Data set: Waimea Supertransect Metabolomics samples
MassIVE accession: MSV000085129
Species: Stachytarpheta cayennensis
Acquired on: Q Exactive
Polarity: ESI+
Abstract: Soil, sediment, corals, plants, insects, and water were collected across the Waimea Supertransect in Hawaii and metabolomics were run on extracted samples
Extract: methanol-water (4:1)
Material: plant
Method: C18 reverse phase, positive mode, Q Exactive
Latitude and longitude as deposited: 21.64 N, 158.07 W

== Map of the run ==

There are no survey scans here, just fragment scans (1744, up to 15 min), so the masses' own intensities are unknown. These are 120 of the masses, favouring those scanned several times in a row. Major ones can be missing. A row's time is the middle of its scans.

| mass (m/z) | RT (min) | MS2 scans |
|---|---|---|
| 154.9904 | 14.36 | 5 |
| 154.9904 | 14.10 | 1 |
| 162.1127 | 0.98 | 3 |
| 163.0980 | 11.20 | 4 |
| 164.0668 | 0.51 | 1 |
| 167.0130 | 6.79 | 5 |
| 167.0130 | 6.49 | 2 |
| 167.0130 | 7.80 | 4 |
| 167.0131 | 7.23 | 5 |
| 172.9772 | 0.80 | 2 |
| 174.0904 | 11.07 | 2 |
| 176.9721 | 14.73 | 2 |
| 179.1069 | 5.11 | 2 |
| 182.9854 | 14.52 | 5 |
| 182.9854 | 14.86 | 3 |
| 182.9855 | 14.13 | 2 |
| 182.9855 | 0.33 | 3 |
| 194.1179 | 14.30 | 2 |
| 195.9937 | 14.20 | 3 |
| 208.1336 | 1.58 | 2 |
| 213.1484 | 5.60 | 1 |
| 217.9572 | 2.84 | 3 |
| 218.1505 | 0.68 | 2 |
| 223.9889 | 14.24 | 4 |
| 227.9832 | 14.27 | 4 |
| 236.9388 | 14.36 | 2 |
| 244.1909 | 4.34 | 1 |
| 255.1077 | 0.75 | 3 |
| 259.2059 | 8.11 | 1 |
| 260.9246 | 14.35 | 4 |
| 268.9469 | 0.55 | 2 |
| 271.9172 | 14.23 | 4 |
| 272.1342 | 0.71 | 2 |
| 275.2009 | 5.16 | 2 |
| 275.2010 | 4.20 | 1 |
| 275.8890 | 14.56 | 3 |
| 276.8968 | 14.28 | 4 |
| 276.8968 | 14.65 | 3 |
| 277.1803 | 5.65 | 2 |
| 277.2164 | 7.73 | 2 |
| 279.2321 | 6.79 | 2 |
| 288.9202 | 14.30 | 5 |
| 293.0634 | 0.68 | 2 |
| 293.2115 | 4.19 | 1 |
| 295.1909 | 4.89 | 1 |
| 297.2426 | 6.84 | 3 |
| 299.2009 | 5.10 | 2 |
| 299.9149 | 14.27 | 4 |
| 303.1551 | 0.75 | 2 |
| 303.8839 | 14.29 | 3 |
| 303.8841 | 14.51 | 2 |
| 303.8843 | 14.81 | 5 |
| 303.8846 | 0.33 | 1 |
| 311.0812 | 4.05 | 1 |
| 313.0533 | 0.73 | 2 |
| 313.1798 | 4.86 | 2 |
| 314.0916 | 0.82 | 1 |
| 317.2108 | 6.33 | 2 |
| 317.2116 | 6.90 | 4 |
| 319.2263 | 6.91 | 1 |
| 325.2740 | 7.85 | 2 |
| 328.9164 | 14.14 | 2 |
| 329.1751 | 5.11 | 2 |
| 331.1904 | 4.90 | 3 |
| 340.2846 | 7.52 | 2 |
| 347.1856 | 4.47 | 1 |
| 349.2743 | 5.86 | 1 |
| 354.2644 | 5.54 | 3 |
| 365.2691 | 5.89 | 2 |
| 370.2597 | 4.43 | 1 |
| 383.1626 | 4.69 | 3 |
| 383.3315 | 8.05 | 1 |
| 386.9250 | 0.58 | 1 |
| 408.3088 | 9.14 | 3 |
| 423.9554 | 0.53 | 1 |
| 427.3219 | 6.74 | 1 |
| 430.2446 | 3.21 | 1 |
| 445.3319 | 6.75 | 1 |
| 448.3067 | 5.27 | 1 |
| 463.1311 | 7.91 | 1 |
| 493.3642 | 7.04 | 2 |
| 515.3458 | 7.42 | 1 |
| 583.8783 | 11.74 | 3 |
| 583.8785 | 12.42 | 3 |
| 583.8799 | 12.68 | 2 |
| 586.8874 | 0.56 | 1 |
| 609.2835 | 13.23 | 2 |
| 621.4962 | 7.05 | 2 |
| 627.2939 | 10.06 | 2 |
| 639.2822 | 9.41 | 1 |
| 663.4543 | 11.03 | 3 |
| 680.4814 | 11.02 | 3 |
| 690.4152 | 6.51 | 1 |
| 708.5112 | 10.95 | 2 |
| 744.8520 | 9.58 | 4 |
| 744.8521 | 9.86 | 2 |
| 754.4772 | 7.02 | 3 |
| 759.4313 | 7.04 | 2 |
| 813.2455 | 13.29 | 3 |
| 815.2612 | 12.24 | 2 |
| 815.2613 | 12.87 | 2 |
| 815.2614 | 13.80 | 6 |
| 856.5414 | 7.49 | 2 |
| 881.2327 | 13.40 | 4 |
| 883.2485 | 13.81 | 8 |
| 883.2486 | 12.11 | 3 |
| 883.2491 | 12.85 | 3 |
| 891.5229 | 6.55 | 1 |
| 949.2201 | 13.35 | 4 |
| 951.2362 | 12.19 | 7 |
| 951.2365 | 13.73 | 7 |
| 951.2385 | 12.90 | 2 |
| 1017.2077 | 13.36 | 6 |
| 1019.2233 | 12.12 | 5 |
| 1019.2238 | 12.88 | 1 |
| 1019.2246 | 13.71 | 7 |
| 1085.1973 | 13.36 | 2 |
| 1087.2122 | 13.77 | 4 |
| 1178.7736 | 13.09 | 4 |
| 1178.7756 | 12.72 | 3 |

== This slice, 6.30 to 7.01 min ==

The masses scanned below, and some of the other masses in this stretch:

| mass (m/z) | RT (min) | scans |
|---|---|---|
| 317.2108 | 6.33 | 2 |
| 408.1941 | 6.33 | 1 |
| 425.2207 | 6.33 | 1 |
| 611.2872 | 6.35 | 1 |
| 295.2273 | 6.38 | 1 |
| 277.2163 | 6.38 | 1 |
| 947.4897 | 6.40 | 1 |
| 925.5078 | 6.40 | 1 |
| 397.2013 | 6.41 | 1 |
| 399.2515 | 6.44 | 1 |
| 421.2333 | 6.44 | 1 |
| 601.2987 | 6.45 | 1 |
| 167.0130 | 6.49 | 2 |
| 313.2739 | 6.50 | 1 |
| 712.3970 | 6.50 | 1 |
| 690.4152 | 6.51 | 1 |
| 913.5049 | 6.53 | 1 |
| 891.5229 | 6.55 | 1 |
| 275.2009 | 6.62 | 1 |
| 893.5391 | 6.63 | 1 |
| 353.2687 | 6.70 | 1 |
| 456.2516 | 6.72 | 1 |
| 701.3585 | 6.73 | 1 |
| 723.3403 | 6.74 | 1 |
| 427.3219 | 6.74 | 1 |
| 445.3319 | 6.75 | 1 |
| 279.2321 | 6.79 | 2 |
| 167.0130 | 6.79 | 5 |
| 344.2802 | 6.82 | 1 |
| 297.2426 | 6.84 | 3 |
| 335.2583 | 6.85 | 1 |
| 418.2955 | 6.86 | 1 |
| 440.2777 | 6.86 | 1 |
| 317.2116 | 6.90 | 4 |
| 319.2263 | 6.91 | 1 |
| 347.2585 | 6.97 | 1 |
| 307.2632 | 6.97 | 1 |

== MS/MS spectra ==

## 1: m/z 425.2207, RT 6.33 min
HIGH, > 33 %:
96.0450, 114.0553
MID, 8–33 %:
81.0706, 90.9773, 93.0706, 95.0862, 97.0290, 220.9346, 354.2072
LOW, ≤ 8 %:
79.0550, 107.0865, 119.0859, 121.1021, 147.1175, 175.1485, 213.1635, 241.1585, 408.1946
Small ions: 114.0553 C5H8NO2+, 97.0290 C5H5O2+, 96.0450 C5H6NO+, 95.0862 C7H11+, 93.0706 C7H9+, 81.0706 C6H9+, 79.0550 C6H7+. Ranked ion formulas (unconfirmed): C23H29N4O4+, score 0.25; C22H34ClN2O4+, score 0.08. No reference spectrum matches.

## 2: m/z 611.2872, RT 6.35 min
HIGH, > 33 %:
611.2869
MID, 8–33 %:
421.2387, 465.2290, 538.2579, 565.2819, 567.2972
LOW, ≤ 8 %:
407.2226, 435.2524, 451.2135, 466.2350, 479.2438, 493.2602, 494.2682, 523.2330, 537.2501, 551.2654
Ion C35H39N4O6+, likely [M+H]+ of C35H38N4O6; structure open. Estimated probability 0.97. Class: Tetrapyrroles and derivatives.
Peak assignments:
407.2226 C26H31O4+
479.2438 C29H35O6+
537.2501 C32H33N4O4+ (loss of C3H6O2)
538.2579 C32H34N4O4+•
551.2654 C33H35N4O4+ (loss of C2H4O2)
565.2819 C34H37N4O4+ (loss of CH2O2)
567.2972 C34H39N4O4+ (loss of CO2)
611.2869 C35H39N4O6+ precursor
Candidates for C35H38N4O6 [M+H]+, with the chance of each:
CCC1=C(C)C2=NC1=CC1=NC(=C(CC(=O)OC)C3=NC(=CC4=NC(=C2)C(CC)=C4C)C(C)C3CCC(=O)O)C(C(=O)O)=C1C (in silico): 0.06
CCC1c2cc3[nH]c4c(c3C)C(=O)C(C(=O)O)c4c3nc(cc4[nH]c(cc(n2)C1C)c(C(C)=O)c4C)C(C)C3CCC(=O)OC: 0.06
something else: 0.88

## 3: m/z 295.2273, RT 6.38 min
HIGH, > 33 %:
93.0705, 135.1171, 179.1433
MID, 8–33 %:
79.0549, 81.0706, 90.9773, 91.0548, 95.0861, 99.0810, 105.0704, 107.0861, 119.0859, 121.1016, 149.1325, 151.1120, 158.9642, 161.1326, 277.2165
Ion C18H31O3+, likely [M+H]+ of C18H30O3; structure open. Estimated probability 0.92.
Peak assignments:
79.0549 C6H7+
81.0706 C6H9+
91.0548 C7H7+
93.0705 C7H9+
95.0861 C7H11+
99.0810 C6H11O+
105.0704 C8H9+
107.0861 C8H11+
119.0859 C9H11+
121.1016 C9H13+
135.1171 C10H15+
149.1325 C11H17+
151.1120 C10H15O+
161.1326 C12H17+
179.1433 C12H19O+
277.2165 C18H29O2+ (loss of H2O)

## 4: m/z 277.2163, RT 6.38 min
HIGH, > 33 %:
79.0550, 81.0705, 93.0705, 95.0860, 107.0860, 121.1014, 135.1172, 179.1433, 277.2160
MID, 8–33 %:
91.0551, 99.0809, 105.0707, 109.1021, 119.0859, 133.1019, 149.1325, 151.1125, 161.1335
Appears at about the same time as scan 3, and the two masses fit one molecule, C18H30O3, as [M+H]+ there and [M+H-H2O]+ here. That would make the ion C18H29O2+.
Peak assignments:
79.0550 C6H7+
81.0705 C6H9+
91.0551 C7H7+
93.0705 C7H9+
95.0860 C7H11+
99.0809 C6H11O+
105.0707 C8H9+
107.0860 C8H11+
109.1021 C8H13+
119.0859 C9H11+
121.1014 C9H13+
133.1019 C10H13+
135.1172 C10H15+
149.1325 C11H17+
151.1125 C10H15O+
161.1335 C12H17+
179.1433 C12H19O+ (loss of C6H10O)
277.2160 C18H29O2+ precursor

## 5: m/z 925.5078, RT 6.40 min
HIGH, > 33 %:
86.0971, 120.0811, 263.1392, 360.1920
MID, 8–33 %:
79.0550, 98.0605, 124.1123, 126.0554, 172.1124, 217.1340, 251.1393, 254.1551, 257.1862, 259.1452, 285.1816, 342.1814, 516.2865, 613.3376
Small ions: 172.1124 C12H14N+, 126.0554 C6H8NO2+, 124.1123 C8H14N+, 120.0811 C8H10N+, 98.0605 C5H8NO+, 86.0971 C5H12N+, 79.0550 C6H7+. Commonly read as 120.0811 (phenylalanine immonium), 86.0971 (leucine or isoleucine immonium), though other structures fit. No confident formula. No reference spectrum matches.

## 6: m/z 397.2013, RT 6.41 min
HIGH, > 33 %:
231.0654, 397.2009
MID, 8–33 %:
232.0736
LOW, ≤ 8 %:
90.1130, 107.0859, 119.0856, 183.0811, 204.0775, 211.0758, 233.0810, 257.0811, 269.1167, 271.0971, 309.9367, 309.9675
Ion formula probably C24H29O5+. Estimated probability 0.76.
Peak assignments:
107.0859 C8H11+
119.0856 C9H11+
183.0811 C13H11O+
211.0758 C14H11O2+
231.0654 C13H11O4+
232.0736 C13H12O4+•
233.0810 C13H13O4+
257.0811 C15H13O4+
271.0971 C16H15O4+
397.2009 C24H29O5+ precursor

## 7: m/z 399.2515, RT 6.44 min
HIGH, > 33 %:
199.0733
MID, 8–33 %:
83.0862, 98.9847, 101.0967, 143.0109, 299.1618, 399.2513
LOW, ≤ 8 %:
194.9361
Level 3: C18H39O7P | [M+H]+ | Tri(butoxyethyl)phosphate or isomer | C(CCC)OCCOP(=O)(OCCOCCCC)OCCOCCCC. Class: Organic acids and derivatives / Organic phosphoric acids and derivatives.
Peak assignments:
83.0862 C6H11+
98.9847 H4O4P+
101.0967 C6H13O+
143.0109 C2H8O5P+
199.0733 C6H16O5P+
299.1618 C12H28O6P+
399.2513 C18H40O7P+ precursor

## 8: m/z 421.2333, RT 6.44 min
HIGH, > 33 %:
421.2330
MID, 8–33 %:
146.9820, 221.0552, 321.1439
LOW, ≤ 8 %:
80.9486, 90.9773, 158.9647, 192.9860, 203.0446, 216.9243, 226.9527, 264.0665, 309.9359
Appears at about the same time as scan 7, and the two masses fit one molecule, C18H39O7P, as [M+H]+ there and [M+Na]+ here. So this ion is probably C18H39NaO7P+.
Peak assignments:
146.9820 C2H5NaO4P+
203.0446 C6H13NaO4P+
221.0552 C6H15NaO5P+
321.1439 C12H27NaO6P+
421.2330 C18H39NaO7P+ precursor
Candidates for C18H39O7P [M+Na]+, with the chance of each:
Tri(butoxyethyl)phosphate, CCCCOCCOP(=O)(OCCOCCCC)OCCOCCCC: 0.17
something else: 0.83

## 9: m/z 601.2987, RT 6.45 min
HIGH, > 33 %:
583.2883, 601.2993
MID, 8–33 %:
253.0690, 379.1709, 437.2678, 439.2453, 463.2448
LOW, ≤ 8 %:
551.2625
Losses from the precursor: H2O to 583.2883, C6H10O5 to 439.2453. No confident formula. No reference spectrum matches.

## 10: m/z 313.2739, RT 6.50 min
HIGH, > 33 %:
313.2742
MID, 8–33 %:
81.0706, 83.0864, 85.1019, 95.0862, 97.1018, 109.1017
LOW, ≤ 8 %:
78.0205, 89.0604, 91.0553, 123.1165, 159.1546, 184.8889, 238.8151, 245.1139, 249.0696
Ion formula C19H37O3+; adduct and structure open. Estimated probability 1.00.
Peak assignments:
81.0706 C6H9+
83.0864 C6H11+
85.1019 C6H13+
91.0553 C7H7+
95.0862 C7H11+
97.1018 C7H13+
109.1017 C8H13+
123.1165 C9H15+
313.2742 C19H37O3+ precursor

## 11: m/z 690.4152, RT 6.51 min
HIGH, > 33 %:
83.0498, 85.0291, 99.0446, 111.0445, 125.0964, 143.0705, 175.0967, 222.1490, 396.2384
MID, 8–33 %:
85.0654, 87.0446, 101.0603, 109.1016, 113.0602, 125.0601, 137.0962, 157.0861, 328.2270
Small ions: 125.0964 C8H13O+, 125.0601 C7H9O2+, 113.0602 C6H9O2+, 111.0445 C6H7O2+, 109.1016 C8H13+, 101.0603 C5H9O2+, 99.0446 C5H7O2+, 87.0446 C4H7O2+, 85.0654 C5H9O+, 85.0291 C4H5O2+, 83.0498 C5H7O+. Ranked ion formulas (unconfirmed): C45H56NO5+, score 0.27. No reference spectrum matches.

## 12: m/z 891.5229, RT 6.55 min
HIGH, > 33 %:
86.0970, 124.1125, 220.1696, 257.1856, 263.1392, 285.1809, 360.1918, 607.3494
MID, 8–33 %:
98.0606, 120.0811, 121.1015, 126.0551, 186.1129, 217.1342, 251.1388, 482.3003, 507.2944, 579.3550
Small ions: 124.1125 C8H14N+, 121.1015 C9H13+, 120.0811 C8H10N+, 98.0606 C5H8NO+, 86.0970 C5H12N+. Commonly read as 120.0811 (phenylalanine immonium), 86.0970 (leucine or isoleucine immonium), though other structures fit. No confident formula. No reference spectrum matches.

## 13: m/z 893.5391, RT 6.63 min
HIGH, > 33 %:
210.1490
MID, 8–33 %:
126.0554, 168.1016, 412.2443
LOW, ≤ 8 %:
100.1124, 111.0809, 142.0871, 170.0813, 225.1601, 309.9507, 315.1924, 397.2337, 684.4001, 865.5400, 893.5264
Ion C48H73N6O10+, likely [M+H]+ of C48H72N6O10; structure open. Estimated probability 0.97. Class: Peptidomimetics.
Peak assignments:
100.1124 C6H14N+
111.0809 C7H11O+
126.0554 C6H8NO2+
142.0871 C7H12NO2+
170.0813 C8H12NO3+
210.1490 C12H20NO2+
225.1601 C12H21N2O2+
315.1924 C15H27N2O5+
684.4001 C36H54N5O8+
Candidates for C48H72N6O10 [M+H]+, with the chance of each:
Homodolastatin 16, CCC(C)C1C(=O)N2CCCC2C(=O)NC(C(C)Cc2ccccc2)C(=O)N2CCCC2C(=O)NC(C(C)C)C(C)C(=O)OC(C)C(=O)N2CCCC2C(=O)OC(C(C)C)C(=O)N1C: 0.45
CCC(C)C1C(=O)N2CCCC2C(=O)NC(C(C)Cc2ccccc2)C(=O)C2CCC(N2)C(=O)NC(C(C)C)C(C)C(=O)OC(C)C(=O)N2CCCC2C(=O)OC(C(C)C)C(=O)N1C: 0.10
something else: 0.45

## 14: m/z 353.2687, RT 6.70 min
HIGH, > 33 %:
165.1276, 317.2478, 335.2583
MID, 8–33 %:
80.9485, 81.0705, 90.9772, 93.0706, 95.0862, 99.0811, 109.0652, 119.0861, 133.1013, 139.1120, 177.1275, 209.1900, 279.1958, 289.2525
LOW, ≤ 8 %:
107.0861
Ion C21H37O4+, likely [M+H]+ of C21H36O4; structure open. Estimated probability 0.89.
Peak assignments:
81.0705 C6H9+
93.0706 C7H9+
95.0862 C7H11+
99.0811 C6H11O+
107.0861 C8H11+
109.0652 C7H9O+
119.0861 C9H11+
133.1013 C10H13+
139.1120 C9H15O+
165.1276 C11H17O+
177.1275 C12H17O+
209.1900 C14H25O+
279.1958 C17H27O3+ (loss of C4H10O)
289.2525 C20H33O+ (loss of CH2O2 + H2O)
317.2478 C21H33O2+ (loss of 2 H2O)
335.2583 C21H35O3+ (loss of H2O)

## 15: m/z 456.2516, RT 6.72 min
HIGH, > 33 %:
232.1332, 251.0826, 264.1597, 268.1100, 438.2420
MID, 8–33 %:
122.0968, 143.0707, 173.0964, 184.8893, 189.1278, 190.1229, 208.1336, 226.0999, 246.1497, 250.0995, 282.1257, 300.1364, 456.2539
Losses from the precursor: H2O to 438.2420. Ranked ion formulas (unconfirmed): C23H39NO6P+, score 0.84; C25H34N3O5+, score 0.08. The first would be C23H38NO6P as [M+H]+. If C23H39NO6P+: assigned product ions: 438.2420 C23H37NO5P+, 300.1364 C14H23NO4P+, 282.1257 C14H21NO3P+, 268.1100 C13H19NO3P+, 264.1597 C15H22NO3+, 246.1497 C15H20NO2+, 232.1332 C14H18NO2+, 208.1336 C12H18NO2+, 190.1229 C12H16NO+, 189.1278 C13H17O+, 173.0964 C12H13O+, 143.0707 C7H11O3+, 122.0968 C8H12N+. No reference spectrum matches.

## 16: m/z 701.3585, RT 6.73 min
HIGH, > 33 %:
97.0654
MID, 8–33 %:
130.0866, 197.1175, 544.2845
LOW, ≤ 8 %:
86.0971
Ranked ion formulas (unconfirmed): C42H48F3N2O4+, score 0.84. The first would be C42H47F3N2O4 as [M+H]+. If C42H48F3N2O4+: fragments: 197.1175 C11H17O3+, 130.0866 C6H12NO2+, 97.0654 C6H9O+, 86.0971 C5H12N+. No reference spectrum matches.

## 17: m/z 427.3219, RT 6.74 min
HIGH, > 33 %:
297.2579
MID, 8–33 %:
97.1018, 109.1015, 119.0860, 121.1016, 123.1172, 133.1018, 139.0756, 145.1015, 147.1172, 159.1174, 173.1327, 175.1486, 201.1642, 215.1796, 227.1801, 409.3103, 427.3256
Ion formula C28H43O3+; adduct and structure open. Estimated probability 0.99. Class: Steroids and steroid derivatives.
Peak assignments:
97.1018 C7H13+
109.1015 C8H13+
119.0860 C9H11+
121.1016 C9H13+
123.1172 C9H15+
133.1018 C10H13+
139.0756 C8H11O2+
145.1015 C11H13+
147.1172 C11H15+
159.1174 C12H15+
173.1327 C13H17+
175.1486 C13H19+
201.1642 C15H21+
215.1796 C16H23+
227.1801 C17H23+
297.2579 C22H33+
409.3103 C28H41O2+ (loss of H2O)
427.3256 C28H43O3+ precursor

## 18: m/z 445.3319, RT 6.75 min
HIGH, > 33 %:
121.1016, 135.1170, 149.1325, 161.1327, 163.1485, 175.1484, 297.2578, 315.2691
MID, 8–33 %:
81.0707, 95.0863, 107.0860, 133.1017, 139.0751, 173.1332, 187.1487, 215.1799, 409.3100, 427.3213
Ion formula C28H45O4+; adduct and structure open. Estimated probability 0.99.
Peak assignments:
81.0707 C6H9+
95.0863 C7H11+
107.0860 C8H11+
121.1016 C9H13+
133.1017 C10H13+
135.1170 C10H15+
139.0751 C8H11O2+
149.1325 C11H17+
161.1327 C12H17+
163.1485 C12H19+
173.1332 C13H17+
175.1484 C13H19+
187.1487 C14H19+
215.1799 C16H23+
297.2578 C22H33+
315.2691 C22H35O+
409.3100 C28H41O2+ (loss of 2 H2O)
427.3213 C28H43O3+ (loss of H2O)

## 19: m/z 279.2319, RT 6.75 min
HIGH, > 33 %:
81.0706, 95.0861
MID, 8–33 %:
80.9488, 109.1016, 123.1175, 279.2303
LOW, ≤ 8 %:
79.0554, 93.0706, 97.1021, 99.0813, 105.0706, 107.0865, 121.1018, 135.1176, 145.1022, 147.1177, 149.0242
Ion formula C18H31O2+; adduct and structure open. Estimated probability 1.00. Class: Fatty Acyls.
Peak assignments:
79.0554 C6H7+
81.0706 C6H9+
93.0706 C7H9+
95.0861 C7H11+
97.1021 C7H13+
99.0813 C6H11O+
105.0706 C8H9+
107.0865 C8H11+
109.1016 C8H13+
121.1018 C9H13+
123.1175 C9H15+
135.1176 C10H15+
145.1022 C11H13+
147.1177 C11H15+
279.2303 C18H31O2+ precursor

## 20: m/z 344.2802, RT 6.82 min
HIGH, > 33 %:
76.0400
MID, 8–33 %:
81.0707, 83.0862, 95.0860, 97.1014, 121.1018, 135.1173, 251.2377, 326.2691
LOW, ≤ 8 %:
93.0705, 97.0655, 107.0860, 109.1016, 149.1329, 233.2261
Ion formula C19H38NO4+; adduct and structure open. Estimated probability 1.00. Class: Carboxylic acids and derivatives.
Peak assignments:
76.0400 C2H6NO2+
81.0707 C6H9+
83.0862 C6H11+
93.0705 C7H9+
95.0860 C7H11+
97.0655 C6H9O+
97.1014 C7H13+
107.0860 C8H11+
109.1016 C8H13+
121.1018 C9H13+
135.1173 C10H15+
149.1329 C11H17+
251.2377 C17H31O+ (loss of C2H7NO3)
326.2691 C19H36NO3+ (loss of H2O)

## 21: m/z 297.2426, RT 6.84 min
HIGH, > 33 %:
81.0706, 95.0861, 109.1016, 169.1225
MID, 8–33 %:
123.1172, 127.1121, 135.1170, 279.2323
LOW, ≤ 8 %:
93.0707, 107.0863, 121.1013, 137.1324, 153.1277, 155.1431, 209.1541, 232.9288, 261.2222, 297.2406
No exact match. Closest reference: FA 18:2 ([M+H-H2O]+ 263.2369), shifted by +34.0055 (+H2O2). That gives C18H33O3+. Treat the relationship as a lead only.
Peak assignments:
81.0706 C6H9+
93.0707 C7H9+
95.0861 C7H11+
107.0863 C8H11+
109.1016 C8H13+
121.1013 C9H13+
123.1172 C9H15+
127.1121 C8H15O+
135.1170 C10H15+
137.1324 C10H17+
169.1225 C10H17O2+
209.1541 C13H21O2+ (loss of C5H12O)
279.2323 C18H31O2+ (loss of H2O)
297.2406 C18H33O3+ precursor

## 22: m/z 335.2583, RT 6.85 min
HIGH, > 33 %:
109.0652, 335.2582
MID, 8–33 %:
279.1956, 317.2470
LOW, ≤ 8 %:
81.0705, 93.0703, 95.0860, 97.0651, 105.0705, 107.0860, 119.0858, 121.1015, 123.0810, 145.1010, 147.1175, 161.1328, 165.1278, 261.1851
Ion formula C21H35O3+; adduct and structure open. Estimated probability 1.00.
Peak assignments:
81.0705 C6H9+
93.0703 C7H9+
95.0860 C7H11+
97.0651 C6H9O+
105.0705 C8H9+
107.0860 C8H11+
109.0652 C7H9O+
119.0858 C9H11+
121.1015 C9H13+
123.0810 C8H11O+
145.1010 C11H13+
147.1175 C11H15+
161.1328 C12H17+
165.1278 C11H17O+
261.1851 C17H25O2+ (loss of C4H10O)
279.1956 C17H27O3+ (loss of C4H8)
335.2582 C21H35O3+ precursor

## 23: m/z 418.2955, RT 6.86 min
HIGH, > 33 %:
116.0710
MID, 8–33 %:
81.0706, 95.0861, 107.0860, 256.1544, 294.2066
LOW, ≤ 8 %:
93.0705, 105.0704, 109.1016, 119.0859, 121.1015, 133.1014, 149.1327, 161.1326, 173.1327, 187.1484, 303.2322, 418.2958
Ion formula C25H40NO4+; adduct and structure open. Estimated probability 0.99.
Peak assignments:
81.0706 C6H9+
93.0705 C7H9+
95.0861 C7H11+
105.0704 C8H9+
107.0860 C8H11+
109.1016 C8H13+
116.0710 C5H10NO2+
119.0859 C9H11+
121.1015 C9H13+
133.1014 C10H13+
149.1327 C11H17+
161.1326 C12H17+
173.1327 C13H17+
187.1484 C14H19+
256.1544 C13H22NO4+
294.2066 C17H28NO3+
303.2322 C20H31O2+
418.2958 C25H40NO4+ precursor

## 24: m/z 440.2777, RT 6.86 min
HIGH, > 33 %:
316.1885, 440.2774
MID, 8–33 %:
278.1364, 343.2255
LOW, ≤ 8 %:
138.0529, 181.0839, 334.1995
Ion formula C25H39NNaO4+; adduct and structure open. This ion alone may not settle the call. Estimated probability 0.97.
Peak assignments:
138.0529 C5H9NNaO2+
181.0839 C8H14NaO3+
278.1364 C13H21NNaO4+
316.1885 C17H27NNaO3+
334.1995 C17H29NNaO4+
343.2255 C20H32NaO3+ (loss of C5H7NO)
440.2774 C25H39NNaO4+ precursor

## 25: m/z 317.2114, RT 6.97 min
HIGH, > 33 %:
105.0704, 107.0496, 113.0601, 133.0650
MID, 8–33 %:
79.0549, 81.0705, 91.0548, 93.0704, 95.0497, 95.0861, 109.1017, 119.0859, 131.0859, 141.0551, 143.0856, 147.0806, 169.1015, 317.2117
Ion formula C20H29O3+; adduct and structure open. Estimated probability 0.99.
Peak assignments:
79.0549 C6H7+
81.0705 C6H9+
91.0548 C7H7+
93.0704 C7H9+
95.0497 C6H7O+
95.0861 C7H11+
105.0704 C8H9+
107.0496 C7H7O+
109.1017 C8H13+
113.0601 C6H9O2+
119.0859 C9H11+
131.0859 C10H11+
133.0650 C9H9O+
141.0551 C7H9O3+
143.0856 C11H11+
147.0806 C10H11O+
169.1015 C13H13+
317.2117 C20H29O3+ precursor

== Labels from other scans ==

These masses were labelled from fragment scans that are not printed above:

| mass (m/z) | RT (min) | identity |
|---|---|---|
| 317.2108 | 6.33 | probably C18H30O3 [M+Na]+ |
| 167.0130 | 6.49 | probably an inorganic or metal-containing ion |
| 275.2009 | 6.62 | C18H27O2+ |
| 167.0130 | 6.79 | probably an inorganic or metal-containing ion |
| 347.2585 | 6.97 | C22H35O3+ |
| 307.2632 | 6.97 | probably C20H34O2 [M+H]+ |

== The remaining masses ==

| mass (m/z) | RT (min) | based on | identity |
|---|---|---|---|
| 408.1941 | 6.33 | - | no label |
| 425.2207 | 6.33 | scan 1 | no label |
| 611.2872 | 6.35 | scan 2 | probably C35H38N4O6 [M+H]+ |
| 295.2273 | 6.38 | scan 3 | probably C18H30O3 [M+H]+ |
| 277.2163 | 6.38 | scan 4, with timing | probably [M+H-H2O]+ of the molecule that gives 295.2273 (C18H30O3) |
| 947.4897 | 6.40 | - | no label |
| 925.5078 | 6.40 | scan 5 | no label |
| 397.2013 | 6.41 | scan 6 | tentatively C24H29O5+ |
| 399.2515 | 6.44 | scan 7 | tentatively Tri(butoxyethyl)phosphate or an isomer, C18H39O7P [M+H]+, usually a lab contaminant |
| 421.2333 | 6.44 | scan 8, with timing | probably [M+Na]+ of the molecule that gives 399.2515 (tentatively Tri(butoxyethyl)phosphate or an isomer), usually a lab contaminant |
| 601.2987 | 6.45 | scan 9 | no label |
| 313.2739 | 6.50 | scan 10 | C19H37O3+ |
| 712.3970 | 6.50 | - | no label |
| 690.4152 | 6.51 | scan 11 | no label |
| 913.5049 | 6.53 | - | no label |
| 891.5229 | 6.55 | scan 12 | no label |
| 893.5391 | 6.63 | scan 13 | probably C48H72N6O10 [M+H]+ |
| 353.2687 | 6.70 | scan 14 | probably C21H36O4 [M+H]+ |
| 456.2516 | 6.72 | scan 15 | no label |
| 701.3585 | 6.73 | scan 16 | no label |
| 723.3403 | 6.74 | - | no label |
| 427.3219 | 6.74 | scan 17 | C28H43O3+ |
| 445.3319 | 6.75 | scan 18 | C28H45O4+ |
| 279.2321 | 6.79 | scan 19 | C18H31O2+ |
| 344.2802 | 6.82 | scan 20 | C19H38NO4+ |
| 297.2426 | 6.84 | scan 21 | C18H33O3+ |
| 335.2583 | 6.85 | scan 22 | C21H35O3+ |
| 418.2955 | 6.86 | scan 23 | C25H40NO4+ |
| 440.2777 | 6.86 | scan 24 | probably C25H39NNaO4+ |
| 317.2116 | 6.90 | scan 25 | C20H29O3+ |
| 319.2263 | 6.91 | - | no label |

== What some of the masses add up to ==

- At 6.38 min, 2 masses probably come from one molecule, C18H30O3: 295.2273 [M+H]+ and 277.2163 [M+H-H2O]+.
- At 6.44 min, 2 masses probably come from one molecule, tentatively Tri(butoxyethyl)phosphate or an isomer (C18H39O7P), usually a lab contaminant: 399.2515 [M+H]+ and 421.2333 [M+Na]+.